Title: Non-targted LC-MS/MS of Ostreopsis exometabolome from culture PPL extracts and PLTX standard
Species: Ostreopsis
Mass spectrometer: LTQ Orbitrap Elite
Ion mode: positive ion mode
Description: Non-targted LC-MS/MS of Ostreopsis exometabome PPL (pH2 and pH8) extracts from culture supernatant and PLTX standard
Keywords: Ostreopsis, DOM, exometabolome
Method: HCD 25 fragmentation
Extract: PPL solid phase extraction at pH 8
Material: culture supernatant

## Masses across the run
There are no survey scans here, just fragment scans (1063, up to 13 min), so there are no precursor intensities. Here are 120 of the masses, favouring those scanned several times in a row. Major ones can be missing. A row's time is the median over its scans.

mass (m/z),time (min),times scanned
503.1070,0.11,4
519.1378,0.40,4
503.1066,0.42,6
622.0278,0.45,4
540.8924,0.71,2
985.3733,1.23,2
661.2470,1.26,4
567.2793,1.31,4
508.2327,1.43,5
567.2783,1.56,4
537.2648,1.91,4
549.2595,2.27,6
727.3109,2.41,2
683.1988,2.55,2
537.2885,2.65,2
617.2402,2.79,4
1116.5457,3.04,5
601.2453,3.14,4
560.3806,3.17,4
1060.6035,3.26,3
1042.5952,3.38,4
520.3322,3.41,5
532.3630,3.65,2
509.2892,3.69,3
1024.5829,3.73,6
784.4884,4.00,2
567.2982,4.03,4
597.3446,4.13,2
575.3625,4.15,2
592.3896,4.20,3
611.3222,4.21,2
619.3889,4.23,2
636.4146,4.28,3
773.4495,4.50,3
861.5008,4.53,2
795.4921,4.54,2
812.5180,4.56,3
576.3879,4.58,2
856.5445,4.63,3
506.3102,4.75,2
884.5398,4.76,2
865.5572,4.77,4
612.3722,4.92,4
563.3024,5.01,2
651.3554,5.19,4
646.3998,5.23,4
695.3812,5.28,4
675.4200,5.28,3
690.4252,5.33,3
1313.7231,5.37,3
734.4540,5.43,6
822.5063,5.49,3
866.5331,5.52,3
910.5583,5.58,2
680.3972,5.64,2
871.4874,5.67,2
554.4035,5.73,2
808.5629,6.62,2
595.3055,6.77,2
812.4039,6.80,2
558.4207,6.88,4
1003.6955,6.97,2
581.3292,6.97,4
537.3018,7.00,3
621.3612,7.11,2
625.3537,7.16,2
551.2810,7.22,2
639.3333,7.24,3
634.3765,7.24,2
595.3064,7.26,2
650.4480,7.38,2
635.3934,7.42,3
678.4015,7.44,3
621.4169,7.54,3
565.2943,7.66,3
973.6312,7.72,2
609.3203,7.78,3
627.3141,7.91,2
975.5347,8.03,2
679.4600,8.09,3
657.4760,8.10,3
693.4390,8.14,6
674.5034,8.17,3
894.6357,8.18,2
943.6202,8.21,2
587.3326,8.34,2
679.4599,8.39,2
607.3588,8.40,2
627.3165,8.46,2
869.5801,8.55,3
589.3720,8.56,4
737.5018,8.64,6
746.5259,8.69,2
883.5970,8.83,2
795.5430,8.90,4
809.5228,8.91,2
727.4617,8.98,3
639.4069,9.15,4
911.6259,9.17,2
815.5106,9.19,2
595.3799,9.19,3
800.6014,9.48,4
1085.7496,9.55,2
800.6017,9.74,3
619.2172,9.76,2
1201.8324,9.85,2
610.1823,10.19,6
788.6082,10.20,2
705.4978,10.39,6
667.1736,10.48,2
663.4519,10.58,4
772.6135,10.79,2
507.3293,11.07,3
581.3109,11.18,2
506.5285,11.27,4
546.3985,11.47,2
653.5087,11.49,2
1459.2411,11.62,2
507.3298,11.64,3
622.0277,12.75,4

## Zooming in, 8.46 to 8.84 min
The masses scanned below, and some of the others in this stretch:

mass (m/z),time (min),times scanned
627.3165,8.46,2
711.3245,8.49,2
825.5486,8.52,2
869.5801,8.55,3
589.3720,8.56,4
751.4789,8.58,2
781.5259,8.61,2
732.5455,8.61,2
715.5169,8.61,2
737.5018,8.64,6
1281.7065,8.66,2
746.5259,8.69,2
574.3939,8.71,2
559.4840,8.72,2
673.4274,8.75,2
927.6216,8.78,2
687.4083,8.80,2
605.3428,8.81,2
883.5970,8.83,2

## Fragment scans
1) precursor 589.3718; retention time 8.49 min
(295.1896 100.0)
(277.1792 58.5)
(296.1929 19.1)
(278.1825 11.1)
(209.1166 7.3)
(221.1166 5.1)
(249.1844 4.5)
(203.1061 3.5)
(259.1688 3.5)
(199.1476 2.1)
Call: Tentative composition C34H53O8+. Confidence 0.84.
Peak formulas, by exact mass:
- 209.1166 C12H17O3+
- 221.1166 C13H17O3+
- 249.1844 C16H25O2+
- 277.1792 C17H25O3+
- 295.1896 C17H27O4+

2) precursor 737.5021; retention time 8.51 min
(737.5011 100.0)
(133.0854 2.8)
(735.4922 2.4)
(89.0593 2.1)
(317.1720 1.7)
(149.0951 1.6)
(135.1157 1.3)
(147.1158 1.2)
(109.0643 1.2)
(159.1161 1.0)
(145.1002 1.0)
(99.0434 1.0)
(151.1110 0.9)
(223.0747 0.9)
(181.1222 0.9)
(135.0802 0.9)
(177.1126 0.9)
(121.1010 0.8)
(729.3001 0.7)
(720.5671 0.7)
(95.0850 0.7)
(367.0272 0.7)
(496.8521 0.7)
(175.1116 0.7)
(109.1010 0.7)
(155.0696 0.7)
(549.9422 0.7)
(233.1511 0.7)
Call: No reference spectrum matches. No formula scored well. Small ions: 159.1161 C12H15+, 147.1158 C11H15+, 145.1002 C11H13+, 135.0802 C9H11O+, 121.1010 C9H13+, 109.1010 C8H13+, 95.0850 C7H11+, 89.0593 C4H9O2+. Commonly read as 89.0593 (polyethylene glycol unit), though other structures fit.

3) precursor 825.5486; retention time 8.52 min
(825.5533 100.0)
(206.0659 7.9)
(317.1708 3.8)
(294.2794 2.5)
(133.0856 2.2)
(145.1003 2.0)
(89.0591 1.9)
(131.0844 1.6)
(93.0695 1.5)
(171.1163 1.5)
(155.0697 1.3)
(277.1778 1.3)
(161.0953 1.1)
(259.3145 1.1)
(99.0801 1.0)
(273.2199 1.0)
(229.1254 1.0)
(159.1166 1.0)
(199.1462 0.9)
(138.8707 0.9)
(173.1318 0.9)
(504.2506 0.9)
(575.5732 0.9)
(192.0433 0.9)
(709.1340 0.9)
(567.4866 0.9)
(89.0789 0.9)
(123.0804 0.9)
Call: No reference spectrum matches. No formula scored well. Small ions: 173.1318 C13H17+, 171.1163 C13H15+, 159.1166 C12H15+, 145.1003 C11H13+, 123.0804 C8H11O+, 93.0695 C7H9+, 89.0591 C4H9O2+. Commonly read as 89.0591 (polyethylene glycol unit), though other structures fit.

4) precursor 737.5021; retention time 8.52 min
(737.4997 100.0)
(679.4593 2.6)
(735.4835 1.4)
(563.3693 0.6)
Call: Likely PPG (12), CC(O)COC(C)COC(C)COC(C)COC(C)COC(C)COC(C)COC(C)COC(C)COC(C)COC(C)COC(C)CO (C36H74O13, [M+Na]+). Confidence 0.85. Likely class: Organooxygen compounds. Another ion of the same compound would help confirm this.

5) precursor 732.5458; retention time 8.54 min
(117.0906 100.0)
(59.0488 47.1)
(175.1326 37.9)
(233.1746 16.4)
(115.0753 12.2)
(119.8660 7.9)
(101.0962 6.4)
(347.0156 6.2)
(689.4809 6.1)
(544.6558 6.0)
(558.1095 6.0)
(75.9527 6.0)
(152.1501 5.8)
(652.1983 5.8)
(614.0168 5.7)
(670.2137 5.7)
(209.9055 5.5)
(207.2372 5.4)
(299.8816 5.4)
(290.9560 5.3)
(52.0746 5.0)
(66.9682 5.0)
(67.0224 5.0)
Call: Elutes with scan 4, and the two masses fit one molecule, C36H74O13, as [M+Na]+ there and [M+NH4]+ here. Likely PPG (12), CC(O)COC(C)COC(C)COC(C)COC(C)COC(C)COC(C)COC(C)COC(C)COC(C)COC(C)COC(C)CO (C36H74O13, [M+NH4]+). Confidence 0.82. Likely class: Organooxygen compounds. This scan alone may not settle the call.
Candidates for C36H74O13 [M+NH4]+, with the chance of each:
- 82% PPG (12), CC(O)COC(C)COC(C)COC(C)COC(C)COC(C)COC(C)COC(C)COC(C)COC(C)COC(C)COC(C)CO
- 18% other
Peak formulas, by exact mass:
- 59.0488 C3H7O+
- 101.0962 C6H13O+
- 115.0753 C6H11O2+
- 117.0906 C6H13O2+
- 175.1326 C9H19O3+
- 233.1746 C12H25O4+

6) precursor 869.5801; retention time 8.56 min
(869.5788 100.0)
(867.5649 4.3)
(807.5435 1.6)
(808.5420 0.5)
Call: Tentative composition C42H86NaO16+. Another ion of the same compound would help confirm this.

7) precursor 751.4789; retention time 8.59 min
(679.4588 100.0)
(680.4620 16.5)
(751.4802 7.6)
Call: Tentative composition C36H72NaO14+. Another ion of the same compound would help confirm this. Confidence 0.71.

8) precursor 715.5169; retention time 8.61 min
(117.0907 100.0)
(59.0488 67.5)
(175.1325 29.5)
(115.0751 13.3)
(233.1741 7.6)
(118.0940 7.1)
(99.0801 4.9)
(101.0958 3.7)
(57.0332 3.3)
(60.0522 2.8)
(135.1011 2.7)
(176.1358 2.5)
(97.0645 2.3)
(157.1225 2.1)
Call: [M+H]+ of C36H74O13: PPG (12), CC(O)COC(C)COC(C)COC(C)COC(C)COC(C)COC(C)COC(C)COC(C)COC(C)COC(C)COC(C)CO. Confidence 0.94.
Candidates for C36H74O13 [M+H]+, with the chance of each:
- 94% PPG (12), CC(O)COC(C)COC(C)COC(C)COC(C)COC(C)COC(C)COC(C)COC(C)COC(C)COC(C)COC(C)CO
- 6% other
Peak formulas, by exact mass:
- 59.0488 C3H7O+
- 99.0801 C6H11O+
- 115.0751 C6H11O2+
- 117.0907 C6H13O2+
- 175.1325 C9H19O3+
- 233.1741 C12H25O4+

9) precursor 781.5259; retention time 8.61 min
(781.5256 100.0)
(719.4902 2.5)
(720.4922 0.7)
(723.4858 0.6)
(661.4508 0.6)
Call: Tentative composition C38H78NaO14+. Another ion of the same compound would help confirm this. Confidence 0.71.

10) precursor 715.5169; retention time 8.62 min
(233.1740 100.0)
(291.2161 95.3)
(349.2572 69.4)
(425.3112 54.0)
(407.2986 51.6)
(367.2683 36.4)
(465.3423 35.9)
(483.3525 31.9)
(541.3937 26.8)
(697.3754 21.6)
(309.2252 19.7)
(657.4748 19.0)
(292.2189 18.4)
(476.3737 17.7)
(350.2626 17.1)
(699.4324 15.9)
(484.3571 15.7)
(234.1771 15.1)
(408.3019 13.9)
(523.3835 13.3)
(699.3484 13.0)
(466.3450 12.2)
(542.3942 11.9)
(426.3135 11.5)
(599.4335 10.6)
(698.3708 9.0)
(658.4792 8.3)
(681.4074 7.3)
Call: Tentatively PPG (12), CC(O)COC(C)COC(C)COC(C)COC(C)COC(C)COC(C)COC(C)COC(C)COC(C)COC(C)COC(C)CO (C36H74O13, [M+H]+). Confidence 0.52.
Candidates for C36H74O13 [M+H]+, with the chance of each:
- 52% PPG (12), CC(O)COC(C)COC(C)COC(C)COC(C)COC(C)COC(C)COC(C)COC(C)COC(C)COC(C)COC(C)CO
- 48% other
Peak formulas, by exact mass:
- 233.1740 C12H25O4+
- 291.2161 C15H31O5+
- 309.2252 C15H33O6+
- 349.2572 C18H37O6+
- 367.2683 C18H39O7+
- 407.2986 C21H43O7+
- 425.3112 C21H45O8+
- 465.3423 C24H49O8+
- 483.3525 C24H51O9+
- 523.3835 C27H55O9+ (C9H20O4 lost)
- 541.3937 C27H57O10+ (C9H18O3 lost)
- 599.4335 C30H63O11+ (C6H12O2 lost)
- 657.4748 C33H69O12+ (C3H6O lost)

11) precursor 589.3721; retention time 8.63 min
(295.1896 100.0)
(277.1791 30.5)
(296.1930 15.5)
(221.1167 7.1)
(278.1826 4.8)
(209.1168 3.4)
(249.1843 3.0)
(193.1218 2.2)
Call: Tentative composition C34H53O8+. Confidence 0.84.
Peak formulas, by exact mass:
- 221.1167 C13H17O3+
- 277.1791 C17H25O3+
- 295.1896 C17H27O4+

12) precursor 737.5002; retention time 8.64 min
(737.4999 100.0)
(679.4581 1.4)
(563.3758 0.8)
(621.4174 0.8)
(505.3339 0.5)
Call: [M+Na]+ of C36H74O13; probably PPG (12), CC(O)COC(C)COC(C)COC(C)COC(C)COC(C)COC(C)COC(C)COC(C)COC(C)COC(C)COC(C)CO or a near isomer. Another ion of the same compound would help confirm this. Confidence 0.70.
Peak formulas, by exact mass:
- 505.3339 C24H50NaO9+
- 563.3758 C27H56NaO10+ (C9H18O3 lost)
- 621.4174 C30H62NaO11+ (C6H12O2 lost)
- 737.4999 C36H74NaO13+ (precursor)

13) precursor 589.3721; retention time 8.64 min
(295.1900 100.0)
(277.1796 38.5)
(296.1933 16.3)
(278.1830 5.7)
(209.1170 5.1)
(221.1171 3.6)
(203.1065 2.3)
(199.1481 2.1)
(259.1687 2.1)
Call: Tentative composition C34H53O8+. Confidence 0.84.
Peak formulas, by exact mass:
- 209.1170 C12H17O3+
- 277.1796 C17H25O3+
- 295.1900 C17H27O4+

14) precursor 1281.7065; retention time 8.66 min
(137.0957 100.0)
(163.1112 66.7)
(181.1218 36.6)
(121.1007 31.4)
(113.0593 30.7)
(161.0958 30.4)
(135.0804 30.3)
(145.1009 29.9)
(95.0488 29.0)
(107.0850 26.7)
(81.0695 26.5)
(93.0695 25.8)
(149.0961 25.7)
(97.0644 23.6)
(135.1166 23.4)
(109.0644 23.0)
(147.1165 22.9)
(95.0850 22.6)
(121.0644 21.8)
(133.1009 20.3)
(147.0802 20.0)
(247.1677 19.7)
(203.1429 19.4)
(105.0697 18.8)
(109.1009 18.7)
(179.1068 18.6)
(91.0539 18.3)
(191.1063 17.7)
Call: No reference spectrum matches. No formula scored well. Small ions: 149.0961 C10H13O+, 147.1165 C11H15+, 145.1009 C11H13+, 135.1166 C10H15+, 135.0804 C9H11O+, 121.1007 C9H13+, 109.1009 C8H13+, 107.0850 C8H11+, 105.0697 C8H9+, 95.0850 C7H11+, 93.0695 C7H9+, 91.0539 C7H7+, 81.0695 C6H9+. Commonly read as 91.0539 (benzyl or tropylium), though other structures fit.

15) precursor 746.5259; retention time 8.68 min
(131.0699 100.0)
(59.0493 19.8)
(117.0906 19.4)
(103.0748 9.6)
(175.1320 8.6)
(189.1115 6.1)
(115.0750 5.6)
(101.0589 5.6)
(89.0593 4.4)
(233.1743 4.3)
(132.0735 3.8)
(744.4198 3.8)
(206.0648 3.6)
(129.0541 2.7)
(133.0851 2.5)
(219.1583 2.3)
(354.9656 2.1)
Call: C36H76NO14+; most likely C36H72O14 as [M+NH4]+. No structure assigned. Confidence 0.71.
Candidates for C36H72O14 [M+NH4]+, with the chance of each:
- 10% CC(O)COC(C)COC(C)COC(C)COC(C)COC(C)COC(C)COC(C)COC(C)COC(C)COC(C)COC(C)C(=O)O (in silico)
- 5% CC(O)COC(C)COC(C)COC(C)COC(C)COC(C)COC(C)COC(C)COC(C)COC(C)COC(C)COCCC(=O)O
- 85% other
Peak formulas, by exact mass:
- 59.0493 C3H7O+
- 89.0593 C4H9O2+
- 101.0589 C5H9O2+
- 103.0748 C5H11O2+
- 115.0750 C6H11O2+
- 117.0906 C6H13O2+
- 131.0699 C6H11O3+
- 175.1320 C9H19O3+
- 189.1115 C9H17O4+
- 233.1743 C12H25O4+

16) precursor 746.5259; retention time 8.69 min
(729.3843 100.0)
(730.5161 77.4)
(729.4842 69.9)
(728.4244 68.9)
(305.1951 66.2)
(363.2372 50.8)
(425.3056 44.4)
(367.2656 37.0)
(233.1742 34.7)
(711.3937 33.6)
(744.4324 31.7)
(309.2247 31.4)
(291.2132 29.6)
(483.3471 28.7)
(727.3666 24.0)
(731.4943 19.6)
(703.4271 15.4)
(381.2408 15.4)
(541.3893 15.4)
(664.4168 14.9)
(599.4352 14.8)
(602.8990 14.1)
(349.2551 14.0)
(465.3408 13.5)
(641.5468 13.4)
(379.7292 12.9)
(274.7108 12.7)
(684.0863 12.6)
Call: Tentative composition C36H76NO14+. This scan alone may not settle the call.

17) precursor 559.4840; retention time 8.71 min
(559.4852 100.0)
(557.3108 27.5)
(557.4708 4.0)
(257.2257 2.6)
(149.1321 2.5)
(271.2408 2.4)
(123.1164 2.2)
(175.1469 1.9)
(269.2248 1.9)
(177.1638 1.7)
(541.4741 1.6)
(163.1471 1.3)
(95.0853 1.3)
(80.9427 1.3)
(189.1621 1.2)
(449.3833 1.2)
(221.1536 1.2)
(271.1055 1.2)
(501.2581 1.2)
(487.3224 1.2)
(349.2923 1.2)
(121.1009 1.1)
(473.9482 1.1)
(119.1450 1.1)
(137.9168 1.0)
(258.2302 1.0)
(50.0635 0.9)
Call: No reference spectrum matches. No formula scored well. Small ions: 149.1321 C11H17+, 123.1164 C9H15+.

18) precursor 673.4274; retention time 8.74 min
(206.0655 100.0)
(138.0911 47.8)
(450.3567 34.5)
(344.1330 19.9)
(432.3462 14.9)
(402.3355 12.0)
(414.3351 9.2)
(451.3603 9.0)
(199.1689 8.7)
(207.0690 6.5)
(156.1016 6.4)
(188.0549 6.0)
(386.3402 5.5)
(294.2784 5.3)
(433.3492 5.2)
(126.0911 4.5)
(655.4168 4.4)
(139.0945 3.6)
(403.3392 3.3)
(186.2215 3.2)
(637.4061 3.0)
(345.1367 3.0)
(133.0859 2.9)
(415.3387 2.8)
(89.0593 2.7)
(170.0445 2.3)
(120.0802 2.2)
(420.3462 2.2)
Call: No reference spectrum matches. No formula scored well. Small ions: 156.1016 C8H14NO2+, 138.0911 C8H12NO+.

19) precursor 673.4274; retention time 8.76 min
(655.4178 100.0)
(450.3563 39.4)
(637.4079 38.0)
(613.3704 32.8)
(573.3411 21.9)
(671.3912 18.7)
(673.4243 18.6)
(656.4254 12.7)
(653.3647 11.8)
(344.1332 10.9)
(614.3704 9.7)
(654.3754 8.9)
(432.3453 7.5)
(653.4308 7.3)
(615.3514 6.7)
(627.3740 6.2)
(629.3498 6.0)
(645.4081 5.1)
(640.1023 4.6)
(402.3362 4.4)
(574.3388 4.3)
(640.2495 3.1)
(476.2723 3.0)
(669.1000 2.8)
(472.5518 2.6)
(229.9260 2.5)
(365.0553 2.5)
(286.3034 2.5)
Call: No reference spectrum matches. No formula scored well. Mass differences fit H2O to 655.4178.

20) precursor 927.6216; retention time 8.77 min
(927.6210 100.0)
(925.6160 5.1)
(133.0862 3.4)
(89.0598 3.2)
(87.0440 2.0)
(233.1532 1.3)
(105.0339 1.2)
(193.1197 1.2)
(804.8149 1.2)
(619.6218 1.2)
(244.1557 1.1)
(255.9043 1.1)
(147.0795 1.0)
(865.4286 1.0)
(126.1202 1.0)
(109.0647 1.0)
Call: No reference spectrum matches. No formula scored well. Small ions: 109.0647 C7H9O+, 89.0598 C4H9O2+, 87.0440 C4H7O2+. Commonly read as 89.0598 (polyethylene glycol unit), though other structures fit.

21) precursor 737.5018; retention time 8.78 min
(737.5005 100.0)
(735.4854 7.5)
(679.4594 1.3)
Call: Tentative composition C36H74NaO13+. Another ion of the same compound would help confirm this.

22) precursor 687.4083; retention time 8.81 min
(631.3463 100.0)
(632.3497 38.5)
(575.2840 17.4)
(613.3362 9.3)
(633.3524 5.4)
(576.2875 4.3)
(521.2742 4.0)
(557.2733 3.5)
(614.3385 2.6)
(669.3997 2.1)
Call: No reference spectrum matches. Ranked ion formulas (unconfirmed): C37H60NaO10+, score 0.21. Mass differences fit C4H8 to 631.3463.

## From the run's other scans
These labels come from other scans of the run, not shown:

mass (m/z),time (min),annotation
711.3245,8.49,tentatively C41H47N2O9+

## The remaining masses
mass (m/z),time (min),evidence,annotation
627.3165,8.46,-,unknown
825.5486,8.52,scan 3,unknown
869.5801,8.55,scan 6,tentatively C42H86NaO16+
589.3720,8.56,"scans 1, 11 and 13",tentatively C34H53O8+
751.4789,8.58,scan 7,tentatively C36H72NaO14+
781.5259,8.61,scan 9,tentatively C38H78NaO14+
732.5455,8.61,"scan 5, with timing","probably [M+NH4]+ of the molecule that gives 715.5169 (PPG (12)), usually a lab contaminant"
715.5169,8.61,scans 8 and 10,"PPG (12), C36H74O13 [M+H]+, usually a lab contaminant"
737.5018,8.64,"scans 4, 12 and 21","likely PPG (12), C36H74O13 [M+Na]+, usually a lab contaminant"
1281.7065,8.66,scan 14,unknown
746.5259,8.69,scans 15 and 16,probably C36H72O14 [M+NH4]+
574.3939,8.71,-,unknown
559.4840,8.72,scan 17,unknown
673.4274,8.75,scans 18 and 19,unknown
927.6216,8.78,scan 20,unknown
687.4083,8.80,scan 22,unknown
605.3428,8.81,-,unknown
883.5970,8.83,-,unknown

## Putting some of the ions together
- At 8.61 min, 2 masses probably come from one molecule, PPG (12) (C36H74O13), usually a lab contaminant: 715.5169 [M+H]+ and 732.5455 [M+NH4]+.